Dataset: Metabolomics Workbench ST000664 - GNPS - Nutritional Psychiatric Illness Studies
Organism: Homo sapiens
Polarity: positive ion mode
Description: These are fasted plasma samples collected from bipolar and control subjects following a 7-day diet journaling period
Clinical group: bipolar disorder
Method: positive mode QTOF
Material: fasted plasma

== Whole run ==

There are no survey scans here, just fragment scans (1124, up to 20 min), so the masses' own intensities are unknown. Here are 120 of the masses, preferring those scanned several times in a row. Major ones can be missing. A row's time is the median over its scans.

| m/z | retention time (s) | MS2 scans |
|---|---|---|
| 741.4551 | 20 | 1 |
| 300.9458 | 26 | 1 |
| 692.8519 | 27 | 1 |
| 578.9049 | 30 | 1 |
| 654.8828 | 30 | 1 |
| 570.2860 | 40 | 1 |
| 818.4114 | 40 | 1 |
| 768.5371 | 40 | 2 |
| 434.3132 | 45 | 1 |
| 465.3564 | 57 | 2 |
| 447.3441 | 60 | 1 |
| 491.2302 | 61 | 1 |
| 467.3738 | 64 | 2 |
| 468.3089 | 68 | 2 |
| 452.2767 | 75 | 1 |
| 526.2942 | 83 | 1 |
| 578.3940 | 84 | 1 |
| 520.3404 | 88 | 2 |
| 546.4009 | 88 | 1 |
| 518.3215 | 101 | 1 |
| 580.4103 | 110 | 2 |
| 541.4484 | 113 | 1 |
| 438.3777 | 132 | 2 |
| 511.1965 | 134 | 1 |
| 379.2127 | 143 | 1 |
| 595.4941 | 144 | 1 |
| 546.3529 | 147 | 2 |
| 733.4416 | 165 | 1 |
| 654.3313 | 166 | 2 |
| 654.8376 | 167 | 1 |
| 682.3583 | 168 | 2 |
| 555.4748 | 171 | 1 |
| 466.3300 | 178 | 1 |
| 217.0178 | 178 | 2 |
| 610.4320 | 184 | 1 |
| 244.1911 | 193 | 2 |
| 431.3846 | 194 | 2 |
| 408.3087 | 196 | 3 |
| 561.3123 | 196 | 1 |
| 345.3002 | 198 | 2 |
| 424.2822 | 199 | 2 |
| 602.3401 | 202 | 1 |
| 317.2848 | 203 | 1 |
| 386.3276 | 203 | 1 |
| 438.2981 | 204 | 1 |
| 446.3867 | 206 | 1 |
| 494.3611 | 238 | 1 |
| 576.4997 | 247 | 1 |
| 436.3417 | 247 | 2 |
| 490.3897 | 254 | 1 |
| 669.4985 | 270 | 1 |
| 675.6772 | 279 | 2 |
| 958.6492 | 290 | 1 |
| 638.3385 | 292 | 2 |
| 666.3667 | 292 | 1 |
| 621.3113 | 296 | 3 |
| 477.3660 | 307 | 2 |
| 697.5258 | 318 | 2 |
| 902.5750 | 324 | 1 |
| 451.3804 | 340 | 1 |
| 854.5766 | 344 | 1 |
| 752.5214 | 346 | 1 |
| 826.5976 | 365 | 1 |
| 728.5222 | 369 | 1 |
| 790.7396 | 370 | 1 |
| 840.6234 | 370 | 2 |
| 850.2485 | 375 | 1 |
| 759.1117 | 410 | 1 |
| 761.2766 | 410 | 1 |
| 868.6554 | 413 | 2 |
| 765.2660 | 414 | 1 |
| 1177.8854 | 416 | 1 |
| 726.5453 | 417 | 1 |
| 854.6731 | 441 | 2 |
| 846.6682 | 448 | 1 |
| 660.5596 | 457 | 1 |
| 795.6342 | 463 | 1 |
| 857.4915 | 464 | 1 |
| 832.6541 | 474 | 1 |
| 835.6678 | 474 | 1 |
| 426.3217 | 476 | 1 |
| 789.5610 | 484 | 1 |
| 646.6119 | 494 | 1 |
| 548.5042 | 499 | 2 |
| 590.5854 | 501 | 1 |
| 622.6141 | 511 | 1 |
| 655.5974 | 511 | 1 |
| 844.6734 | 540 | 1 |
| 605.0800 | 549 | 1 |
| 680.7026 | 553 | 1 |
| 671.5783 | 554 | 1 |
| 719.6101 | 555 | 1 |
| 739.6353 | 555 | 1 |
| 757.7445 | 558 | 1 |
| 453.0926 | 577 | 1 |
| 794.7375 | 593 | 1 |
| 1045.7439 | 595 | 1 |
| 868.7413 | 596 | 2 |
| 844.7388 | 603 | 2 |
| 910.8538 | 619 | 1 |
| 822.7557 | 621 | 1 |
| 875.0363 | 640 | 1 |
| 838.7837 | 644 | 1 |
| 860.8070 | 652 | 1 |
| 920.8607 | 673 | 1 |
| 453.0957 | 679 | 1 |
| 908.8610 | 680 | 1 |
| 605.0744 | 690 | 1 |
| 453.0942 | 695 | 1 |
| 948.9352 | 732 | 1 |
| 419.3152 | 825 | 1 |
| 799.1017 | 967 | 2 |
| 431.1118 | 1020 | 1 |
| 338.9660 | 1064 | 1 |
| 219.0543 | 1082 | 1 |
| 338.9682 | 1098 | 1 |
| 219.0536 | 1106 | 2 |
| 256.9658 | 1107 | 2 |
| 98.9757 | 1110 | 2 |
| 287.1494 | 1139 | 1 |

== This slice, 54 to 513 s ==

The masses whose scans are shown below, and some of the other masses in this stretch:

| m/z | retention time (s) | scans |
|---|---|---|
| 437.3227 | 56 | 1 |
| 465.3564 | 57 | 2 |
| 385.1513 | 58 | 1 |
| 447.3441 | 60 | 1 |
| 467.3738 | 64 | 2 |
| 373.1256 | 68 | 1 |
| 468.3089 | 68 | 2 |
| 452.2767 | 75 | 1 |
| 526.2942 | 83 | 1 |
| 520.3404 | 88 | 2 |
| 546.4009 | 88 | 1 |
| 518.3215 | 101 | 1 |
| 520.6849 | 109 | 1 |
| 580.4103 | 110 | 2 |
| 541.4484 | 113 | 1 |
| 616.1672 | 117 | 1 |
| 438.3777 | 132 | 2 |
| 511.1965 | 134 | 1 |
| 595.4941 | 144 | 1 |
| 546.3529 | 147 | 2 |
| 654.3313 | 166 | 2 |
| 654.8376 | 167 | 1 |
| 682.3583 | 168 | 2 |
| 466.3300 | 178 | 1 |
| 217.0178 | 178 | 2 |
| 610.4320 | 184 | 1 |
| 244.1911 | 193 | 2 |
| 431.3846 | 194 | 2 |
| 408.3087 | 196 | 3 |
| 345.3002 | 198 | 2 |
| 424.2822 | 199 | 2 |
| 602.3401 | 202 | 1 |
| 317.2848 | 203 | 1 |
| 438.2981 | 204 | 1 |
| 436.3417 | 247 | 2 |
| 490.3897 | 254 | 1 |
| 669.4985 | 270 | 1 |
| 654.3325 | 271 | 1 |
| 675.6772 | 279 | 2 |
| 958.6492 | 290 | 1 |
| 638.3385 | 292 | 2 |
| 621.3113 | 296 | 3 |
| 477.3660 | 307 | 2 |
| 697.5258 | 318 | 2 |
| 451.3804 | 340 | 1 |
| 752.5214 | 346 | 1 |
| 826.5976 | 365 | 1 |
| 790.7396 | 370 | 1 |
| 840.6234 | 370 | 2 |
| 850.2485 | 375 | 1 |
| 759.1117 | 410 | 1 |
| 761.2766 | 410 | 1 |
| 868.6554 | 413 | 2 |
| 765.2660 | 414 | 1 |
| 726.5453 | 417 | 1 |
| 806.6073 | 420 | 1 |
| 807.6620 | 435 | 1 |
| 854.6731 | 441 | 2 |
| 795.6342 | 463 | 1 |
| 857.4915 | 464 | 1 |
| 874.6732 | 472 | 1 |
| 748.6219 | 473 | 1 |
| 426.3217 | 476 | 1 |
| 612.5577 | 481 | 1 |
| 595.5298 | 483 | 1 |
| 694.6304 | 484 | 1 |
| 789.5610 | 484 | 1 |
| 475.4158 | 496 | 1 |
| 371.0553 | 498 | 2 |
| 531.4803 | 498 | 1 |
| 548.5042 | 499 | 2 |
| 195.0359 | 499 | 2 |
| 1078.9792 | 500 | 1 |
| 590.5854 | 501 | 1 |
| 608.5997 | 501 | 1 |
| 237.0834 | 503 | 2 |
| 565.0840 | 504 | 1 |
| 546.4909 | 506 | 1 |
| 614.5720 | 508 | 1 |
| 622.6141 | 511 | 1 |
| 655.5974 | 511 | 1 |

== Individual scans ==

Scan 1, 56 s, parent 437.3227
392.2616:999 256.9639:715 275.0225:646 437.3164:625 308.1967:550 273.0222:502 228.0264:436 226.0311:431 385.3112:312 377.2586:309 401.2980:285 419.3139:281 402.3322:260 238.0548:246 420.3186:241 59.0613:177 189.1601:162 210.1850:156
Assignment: Precursor loses H2O to 419.3139. By mass alone: 59.0613 C2H7N2+.

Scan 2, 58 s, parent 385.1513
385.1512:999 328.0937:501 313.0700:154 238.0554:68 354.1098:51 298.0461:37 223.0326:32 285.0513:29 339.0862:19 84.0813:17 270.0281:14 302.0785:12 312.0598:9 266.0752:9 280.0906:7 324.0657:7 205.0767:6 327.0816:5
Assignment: C20H25N4S2+; most likely C20H24N4S2 as [M+H]+. No structure assigned. Estimated probability 0.95.
Annotated peaks:
- 385.1512 C20H25N4S2+ (precursor)
- 354.1098 C19H20N3S2+ loss of CH5N
- 328.0937 C17H18N3S2+ loss of C3H7N
- 313.0700 C16H15N3S2+•
- 298.0461 C15H12N3S2+ loss of C5H13N
- 285.0513 C15H13N2S2+ loss of C5H12N2
- 238.0554 C14H10N2S+•
- 223.0326 C13H7N2S+ loss of C7H18N2S

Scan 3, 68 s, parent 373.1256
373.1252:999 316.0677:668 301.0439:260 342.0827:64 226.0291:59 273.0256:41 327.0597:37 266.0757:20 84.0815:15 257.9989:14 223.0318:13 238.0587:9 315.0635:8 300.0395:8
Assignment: C19H22ClN4S+; most likely C19H21ClN4S as [M+H]+. No structure assigned. Estimated probability 0.95.
Annotated peaks:
- 373.1252 C19H22ClN4S+ (precursor)
- 342.0827 C18H17ClN3S+ loss of CH5N
- 316.0677 C16H15ClN3S+ loss of C3H7N
- 301.0439 C15H12ClN3S+•
- 273.0256 C14H10ClN2S+ loss of C5H12N2

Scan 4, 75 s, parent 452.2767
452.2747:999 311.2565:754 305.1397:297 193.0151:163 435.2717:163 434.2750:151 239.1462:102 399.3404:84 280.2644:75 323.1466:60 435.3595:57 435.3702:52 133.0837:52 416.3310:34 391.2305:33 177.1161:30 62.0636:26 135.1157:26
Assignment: Fragments are those of a lysophosphatidylethanolamine. Mass fits LPE 16:1, C21H42NO7P, as [M+H]+.
Annotated peaks:
- 452.2747 C21H43NO7P+ (precursor)
- 311.2565 C19H35O3+ loss of C2H8NO4P
- 280.2644 C18H34NO+ loss of C3H9O6P

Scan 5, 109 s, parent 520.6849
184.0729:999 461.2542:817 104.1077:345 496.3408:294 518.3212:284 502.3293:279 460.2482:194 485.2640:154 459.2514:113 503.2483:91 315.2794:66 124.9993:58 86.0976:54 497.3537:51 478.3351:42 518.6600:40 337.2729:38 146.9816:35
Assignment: By mass alone: 104.1077 C5H14NO+, 86.0976 C5H12N+. Often a marker: 104.1077 (choline); isomers are possible.

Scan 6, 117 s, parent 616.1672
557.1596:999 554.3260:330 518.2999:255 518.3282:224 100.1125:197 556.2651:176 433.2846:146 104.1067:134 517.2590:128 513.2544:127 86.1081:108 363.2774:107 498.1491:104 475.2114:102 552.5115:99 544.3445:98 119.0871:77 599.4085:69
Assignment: By mass alone: 104.1067 C5H14NO+, 100.1125 C6H14N+.

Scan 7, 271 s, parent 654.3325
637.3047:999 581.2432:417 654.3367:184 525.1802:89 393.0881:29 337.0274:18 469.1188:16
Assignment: Tentatively CC(C)(C)c1ccc(OP2(=O)OCC3(CO2)COP(=O)(Oc2ccc(C(C)(C)C)cc2C(C)(C)C)OC3)c(C(C)(C)C)c1 (C33H50O8P2, [M+NH4]+). Estimated probability 0.63.
Structure candidates for C33H50O8P2 [M+NH4]+, most likely first:
- CC(C)(C)c1ccc(OP2(=O)OCC3(CO2)COP(=O)(Oc2ccc(C(C)(C)C)cc2C(C)(C)C)OC3)c(C(C)(C)C)c1: 0.63
- something else: 0.37
Annotated peaks:
- 654.3367 C33H54NO8P2+ (precursor)
- 637.3047 C33H51O8P2+ loss of NH3
- 581.2432 C29H43O8P2+ loss of C4H11N
- 525.1802 C25H35O8P2+ loss of C8H19N

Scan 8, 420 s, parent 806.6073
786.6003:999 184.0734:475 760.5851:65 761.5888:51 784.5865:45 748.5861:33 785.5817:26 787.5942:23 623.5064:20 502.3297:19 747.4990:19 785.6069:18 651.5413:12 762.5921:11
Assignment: Ion formula probably C47H85NO7P+. The call may need more than this one scan.

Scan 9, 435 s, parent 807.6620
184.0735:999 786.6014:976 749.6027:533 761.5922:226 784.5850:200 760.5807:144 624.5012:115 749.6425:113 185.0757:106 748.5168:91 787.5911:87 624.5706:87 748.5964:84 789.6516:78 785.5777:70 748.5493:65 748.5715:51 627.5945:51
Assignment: Ion formula probably C44H92N2O8P+. Estimated probability 0.76.
Annotated peaks:
- 789.6516 C44H90N2O7P+ loss of H2O
- 749.6425 C43H90O7P+ loss of CH2N2O
- 749.6027 C42H86O8P+ loss of C2H6N2
- 624.5706 C42H74NO2+
- 624.5012 C33H71NO7P+ loss of C11H21NO
- 184.0735 C5H15NO4P+

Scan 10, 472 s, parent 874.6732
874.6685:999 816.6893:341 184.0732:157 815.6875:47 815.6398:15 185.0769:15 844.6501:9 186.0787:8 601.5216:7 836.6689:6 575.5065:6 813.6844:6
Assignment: Ion formula probably C52H93NO7P+.

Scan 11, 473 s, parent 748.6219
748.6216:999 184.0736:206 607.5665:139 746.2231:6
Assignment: Likely the lipid PC O-34:0 (C42H86NO7P, [M+H]+). Estimated probability 0.87.
Annotated peaks:
- 748.6216 C42H87NO7P+ (precursor)
- 607.5665 C39H75O4+
- 184.0736 C5H15NO4P+

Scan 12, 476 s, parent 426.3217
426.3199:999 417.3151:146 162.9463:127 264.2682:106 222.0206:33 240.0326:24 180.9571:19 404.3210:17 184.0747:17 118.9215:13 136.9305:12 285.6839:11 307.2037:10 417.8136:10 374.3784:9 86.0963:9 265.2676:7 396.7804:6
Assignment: Precursor loses C6H10O5 to 264.2682. By mass alone: 86.0963 C5H12N+.

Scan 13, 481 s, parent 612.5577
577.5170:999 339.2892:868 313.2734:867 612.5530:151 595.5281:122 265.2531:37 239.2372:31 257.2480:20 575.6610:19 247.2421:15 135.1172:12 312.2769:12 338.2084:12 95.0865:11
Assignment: [M+NH4]+ of DG 16:0_18:1, C37H70O5 (rule-based lipid annotation).
Annotated peaks:
- 612.5530 C37H74NO5+ (precursor)
- 595.5281 C37H71O5+ loss of NH3
- 577.5170 C37H69O4+ loss of H2O + NH3
- 339.2892 C21H39O3+
- 313.2734 C19H37O3+

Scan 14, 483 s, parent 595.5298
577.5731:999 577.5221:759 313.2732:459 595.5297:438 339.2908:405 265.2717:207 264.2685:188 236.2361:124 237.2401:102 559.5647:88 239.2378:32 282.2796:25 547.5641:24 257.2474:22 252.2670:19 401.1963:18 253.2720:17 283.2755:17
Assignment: Appears at about the same time as scan 13, and together they fit one molecule, C37H70O5, as [M+NH4]+ there and [M+H]+ here. The ion is then C37H71O5+.
Annotated peaks:
- 595.5297 C37H71O5+ (precursor)
- 577.5221 C37H69O4+ loss of H2O
- 339.2908 C21H39O3+
- 313.2732 C19H37O3+

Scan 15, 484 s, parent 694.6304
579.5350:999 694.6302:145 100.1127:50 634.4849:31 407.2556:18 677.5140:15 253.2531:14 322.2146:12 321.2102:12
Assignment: Ion formula probably C43H84NO5+. Estimated probability 0.70.
Annotated peaks:
- 694.6302 C43H84NO5+ (precursor)
- 579.5350 C37H71O4+ loss of C6H13NO
- 100.1127 C6H14N+

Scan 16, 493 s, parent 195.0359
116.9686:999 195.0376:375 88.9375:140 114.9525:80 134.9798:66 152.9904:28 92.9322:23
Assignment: Reads as inorganic or metal-containing ion. Estimated probability 0.80.

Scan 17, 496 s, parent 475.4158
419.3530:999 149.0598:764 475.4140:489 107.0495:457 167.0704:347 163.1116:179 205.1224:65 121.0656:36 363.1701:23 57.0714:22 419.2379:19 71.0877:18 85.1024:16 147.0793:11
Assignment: Tentatively octadecyl 3-(3-tert-butyl-4-hydroxyphenyl)propanoate, CCCCCCCCCCCCCCCCCCOC(=O)CCc1ccc(O)c(C(C)(C)C)c1 or a related isomer (C31H54O3, [M+H]+). Estimated probability 0.58.
Annotated peaks:
- 475.4140 C31H55O3+ (precursor)
- 419.3530 C27H47O3+ loss of C4H8
- 205.1224 C13H17O2+
- 167.0704 C9H11O3+
- 163.1116 C11H15O+
- 149.0598 C9H9O2+
- 107.0495 C7H7O+

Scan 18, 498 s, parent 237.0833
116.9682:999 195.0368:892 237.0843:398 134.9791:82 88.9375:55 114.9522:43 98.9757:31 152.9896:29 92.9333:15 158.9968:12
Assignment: Reads as inorganic or metal-containing ion. Estimated probability 0.93.

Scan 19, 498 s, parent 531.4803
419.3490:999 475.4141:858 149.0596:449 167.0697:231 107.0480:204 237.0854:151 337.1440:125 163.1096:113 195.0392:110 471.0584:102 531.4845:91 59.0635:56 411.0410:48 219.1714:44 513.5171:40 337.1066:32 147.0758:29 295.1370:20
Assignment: Ion formula probably C35H63O3+. A better scan would help confirm this.

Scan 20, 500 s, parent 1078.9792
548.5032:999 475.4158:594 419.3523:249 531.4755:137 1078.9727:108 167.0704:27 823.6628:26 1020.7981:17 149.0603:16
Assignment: Composition C70H128NO6+; not identified further. This ion alone may not settle the call. Much of the strong signal is not assigned to this ion.

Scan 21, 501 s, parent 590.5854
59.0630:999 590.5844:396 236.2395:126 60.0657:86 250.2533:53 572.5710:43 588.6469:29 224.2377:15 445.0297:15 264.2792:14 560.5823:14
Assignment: Ion formula probably C39H76NO2+. A better scan would help confirm this.

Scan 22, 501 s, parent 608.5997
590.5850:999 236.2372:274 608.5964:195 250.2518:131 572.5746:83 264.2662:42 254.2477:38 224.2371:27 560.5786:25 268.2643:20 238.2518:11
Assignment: Tentatively the lipid Cer 39:1;O2 (C39H77NO3, [M+H]+). Estimated probability 0.62.
Annotated peaks:
- 608.5964 C39H78NO3+ (precursor)
- 590.5850 C39H76NO2+ loss of H2O
- 572.5746 C39H74NO+ loss of 2 H2O
- 250.2518 C17H32N+
- 236.2372 C16H30N+

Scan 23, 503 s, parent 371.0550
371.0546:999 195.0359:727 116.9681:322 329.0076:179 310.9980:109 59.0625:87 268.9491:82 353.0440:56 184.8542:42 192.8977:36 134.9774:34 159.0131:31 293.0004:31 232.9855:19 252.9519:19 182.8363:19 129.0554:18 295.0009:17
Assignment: Reads as metal adduct ion. Estimated probability 0.78.

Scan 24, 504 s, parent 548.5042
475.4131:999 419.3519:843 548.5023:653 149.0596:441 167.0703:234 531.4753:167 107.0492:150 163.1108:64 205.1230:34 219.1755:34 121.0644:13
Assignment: [M+NH4]+ of C35H62O3; probably Irganox 1076, CCCCCCCCCCCCCCCCCCOC(=O)CCc1cc(C(C)(C)C)c(O)c(C(C)(C)C)c1 or a near isomer. Estimated probability 0.77. Likely class: Fatty Acyls.
Annotated peaks:
- 548.5023 C35H66NO3+ (precursor)
- 531.4753 C35H63O3+ loss of NH3
- 475.4131 C31H55O3+ loss of C4H11N
- 419.3519 C27H47O3+ loss of C8H19N
- 167.0703 C9H11O3+
- 149.0596 C9H9O2+
- 107.0492 C7H7O+

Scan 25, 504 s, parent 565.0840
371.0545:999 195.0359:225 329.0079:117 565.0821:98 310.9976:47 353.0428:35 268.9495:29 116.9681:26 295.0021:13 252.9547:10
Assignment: Formula candidates: C27H22N2O8PS+ 0.10.

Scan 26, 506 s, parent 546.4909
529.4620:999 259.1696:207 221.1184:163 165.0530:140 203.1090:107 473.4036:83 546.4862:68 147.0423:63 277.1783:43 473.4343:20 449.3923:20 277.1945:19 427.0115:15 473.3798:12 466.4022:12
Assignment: Tentatively CCCCCCCCCCCCCCCCCCOC(=O)C=Cc1cc(C(C)(C)C)c(O)c(C(C)(C)C)c1 or a related isomer (C35H60O3, [M+NH4]+). Estimated probability 0.67.
Annotated peaks:
- 546.4862 C35H64NO3+ (precursor)
- 529.4620 C35H61O3+ loss of NH3
- 259.1696 C17H23O2+
- 221.1184 C13H17O3+

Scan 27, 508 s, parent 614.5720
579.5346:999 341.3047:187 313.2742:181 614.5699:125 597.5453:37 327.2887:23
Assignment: C37H76NO5+; most likely C37H72O5 as [M+NH4]+. No structure assigned. Estimated probability 0.91. Likely class: Glycerolipids.
Annotated peaks:
- 614.5699 C37H76NO5+ (precursor)
- 579.5346 C37H71O4+ loss of H2O + NH3
- 341.3047 C21H41O3+
- 313.2742 C19H37O3+

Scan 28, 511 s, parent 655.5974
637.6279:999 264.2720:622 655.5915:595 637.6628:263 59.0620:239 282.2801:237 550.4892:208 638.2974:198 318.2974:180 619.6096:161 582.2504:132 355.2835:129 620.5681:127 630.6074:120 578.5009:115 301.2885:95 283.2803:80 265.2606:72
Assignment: Composition C39H79N2O5+; not identified further. This ion alone may not settle the call.

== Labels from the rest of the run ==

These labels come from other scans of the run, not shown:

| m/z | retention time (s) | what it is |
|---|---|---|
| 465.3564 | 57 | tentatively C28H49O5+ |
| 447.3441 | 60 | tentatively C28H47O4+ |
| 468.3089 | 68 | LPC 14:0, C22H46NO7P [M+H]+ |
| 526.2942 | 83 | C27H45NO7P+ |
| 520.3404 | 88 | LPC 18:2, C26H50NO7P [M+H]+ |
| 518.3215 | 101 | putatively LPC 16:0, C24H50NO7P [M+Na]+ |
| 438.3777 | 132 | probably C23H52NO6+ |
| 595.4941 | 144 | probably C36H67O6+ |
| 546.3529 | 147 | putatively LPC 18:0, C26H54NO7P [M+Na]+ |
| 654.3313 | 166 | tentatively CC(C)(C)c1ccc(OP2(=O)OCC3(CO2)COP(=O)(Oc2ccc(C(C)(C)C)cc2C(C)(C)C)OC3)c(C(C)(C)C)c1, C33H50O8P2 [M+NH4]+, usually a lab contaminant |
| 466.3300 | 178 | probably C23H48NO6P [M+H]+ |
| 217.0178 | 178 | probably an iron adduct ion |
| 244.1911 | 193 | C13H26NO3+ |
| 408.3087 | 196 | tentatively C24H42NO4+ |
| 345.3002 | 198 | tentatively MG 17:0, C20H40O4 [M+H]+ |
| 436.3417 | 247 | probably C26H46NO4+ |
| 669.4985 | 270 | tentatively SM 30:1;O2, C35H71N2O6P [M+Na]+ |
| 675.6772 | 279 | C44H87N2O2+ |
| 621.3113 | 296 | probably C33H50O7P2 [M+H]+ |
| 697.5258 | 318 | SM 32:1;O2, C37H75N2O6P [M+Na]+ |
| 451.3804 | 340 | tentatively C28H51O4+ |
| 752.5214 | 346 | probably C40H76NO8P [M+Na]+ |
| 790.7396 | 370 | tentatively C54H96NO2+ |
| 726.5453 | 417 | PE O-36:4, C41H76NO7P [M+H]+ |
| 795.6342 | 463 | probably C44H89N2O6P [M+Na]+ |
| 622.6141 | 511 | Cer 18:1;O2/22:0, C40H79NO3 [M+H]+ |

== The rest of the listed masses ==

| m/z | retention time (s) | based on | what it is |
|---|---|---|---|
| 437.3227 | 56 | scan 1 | no label |
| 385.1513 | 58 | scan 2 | probably C20H24N4S2 [M+H]+ |
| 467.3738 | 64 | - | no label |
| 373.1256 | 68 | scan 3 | probably C19H21ClN4S [M+H]+ |
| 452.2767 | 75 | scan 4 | LPE 16:1, C21H42NO7P [M+H]+ |
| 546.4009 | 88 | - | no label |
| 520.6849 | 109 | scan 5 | no label |
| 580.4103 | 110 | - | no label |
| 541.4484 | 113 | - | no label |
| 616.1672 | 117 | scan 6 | no label |
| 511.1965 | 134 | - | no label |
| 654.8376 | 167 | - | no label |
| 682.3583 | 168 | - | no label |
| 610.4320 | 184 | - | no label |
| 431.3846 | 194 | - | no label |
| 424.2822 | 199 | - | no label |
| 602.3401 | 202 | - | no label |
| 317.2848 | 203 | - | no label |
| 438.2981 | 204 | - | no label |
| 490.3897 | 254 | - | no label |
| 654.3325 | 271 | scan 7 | tentatively CC(C)(C)c1ccc(OP2(=O)OCC3(CO2)COP(=O)(Oc2ccc(C(C)(C)C)cc2C(C)(C)C)OC3)c(C(C)(C)C)c1, C33H50O8P2 [M+NH4]+, usually a lab contaminant |
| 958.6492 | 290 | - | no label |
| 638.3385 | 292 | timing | probably [M+NH4]+ of the molecule that gives 621.3113 (C33H50O7P2) |
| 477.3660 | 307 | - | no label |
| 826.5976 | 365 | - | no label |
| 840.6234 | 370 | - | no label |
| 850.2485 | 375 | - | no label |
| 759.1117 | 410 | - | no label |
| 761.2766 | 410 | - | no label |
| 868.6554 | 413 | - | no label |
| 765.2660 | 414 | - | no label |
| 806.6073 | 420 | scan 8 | tentatively C47H85NO7P+ |
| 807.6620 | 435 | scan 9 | tentatively C44H92N2O8P+ |
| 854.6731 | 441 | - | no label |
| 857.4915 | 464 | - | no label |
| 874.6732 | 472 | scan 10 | tentatively C52H93NO7P+ |
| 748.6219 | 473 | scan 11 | likely PC O-34:0, C42H86NO7P [M+H]+ |
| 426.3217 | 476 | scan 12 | no label |
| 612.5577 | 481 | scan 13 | DG 16:0_18:1, C37H70O5 [M+NH4]+ |
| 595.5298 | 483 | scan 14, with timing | probably [M+H]+ of the molecule that gives 612.5577 (DG 16:0_18:1) |
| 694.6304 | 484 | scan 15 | tentatively C43H84NO5+ |
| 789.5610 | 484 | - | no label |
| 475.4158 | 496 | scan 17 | tentatively octadecyl 3-(3-tert-butyl-4-hydroxyphenyl)propanoate or an isomer, C31H54O3 [M+H]+, usually a lab contaminant |
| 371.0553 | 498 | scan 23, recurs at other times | probably a metal adduct ion (perhaps background, or a peak's tail) |
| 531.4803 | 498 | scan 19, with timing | probably [M+H]+ of the molecule that gives 548.5042 (likely Irganox 1076 or an isomer), usually a lab contaminant |
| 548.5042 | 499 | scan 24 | likely Irganox 1076 or an isomer, C35H62O3 [M+NH4]+, usually a lab contaminant |
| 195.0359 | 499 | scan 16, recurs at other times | probably an inorganic or metal-containing ion (perhaps background, or a peak's tail) |
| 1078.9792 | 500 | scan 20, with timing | probably [2M+NH4]+ of the molecule that gives 548.5042 (likely Irganox 1076 or an isomer), usually a lab contaminant |
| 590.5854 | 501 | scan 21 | tentatively C39H76NO2+ |
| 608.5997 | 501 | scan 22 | tentatively Cer 39:1;O2, C39H77NO3 [M+H]+ |
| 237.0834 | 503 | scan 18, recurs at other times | probably an inorganic or metal-containing ion (perhaps background, or a peak's tail) |
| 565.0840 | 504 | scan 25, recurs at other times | no label (perhaps background, or a peak's tail) |
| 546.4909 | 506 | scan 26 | tentatively CCCCCCCCCCCCCCCCCCOC(=O)C=Cc1cc(C(C)(C)C)c(O)c(C(C)(C)C)c1 or an isomer, C35H60O3 [M+NH4]+, usually a lab contaminant |
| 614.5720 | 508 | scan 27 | probably C37H72O5 [M+NH4]+ |
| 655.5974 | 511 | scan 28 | probably C39H79N2O5+ |

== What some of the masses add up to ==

- At 296 s, 2 masses probably come from one molecule, C33H50O7P2: 621.3113 [M+H]+ and 638.3385 [M+NH4]+.
- At 481 s, 2 masses probably come from one molecule, DG 16:0_18:1 (C37H70O5): 612.5577 [M+NH4]+ and 595.5298 [M+H]+.
- At 499 s, 3 masses probably come from one molecule, likely Irganox 1076 or an isomer (C35H62O3), usually a lab contaminant: 548.5042 [M+NH4]+, 531.4803 [M+H]+ and 1078.9792 [2M+NH4]+.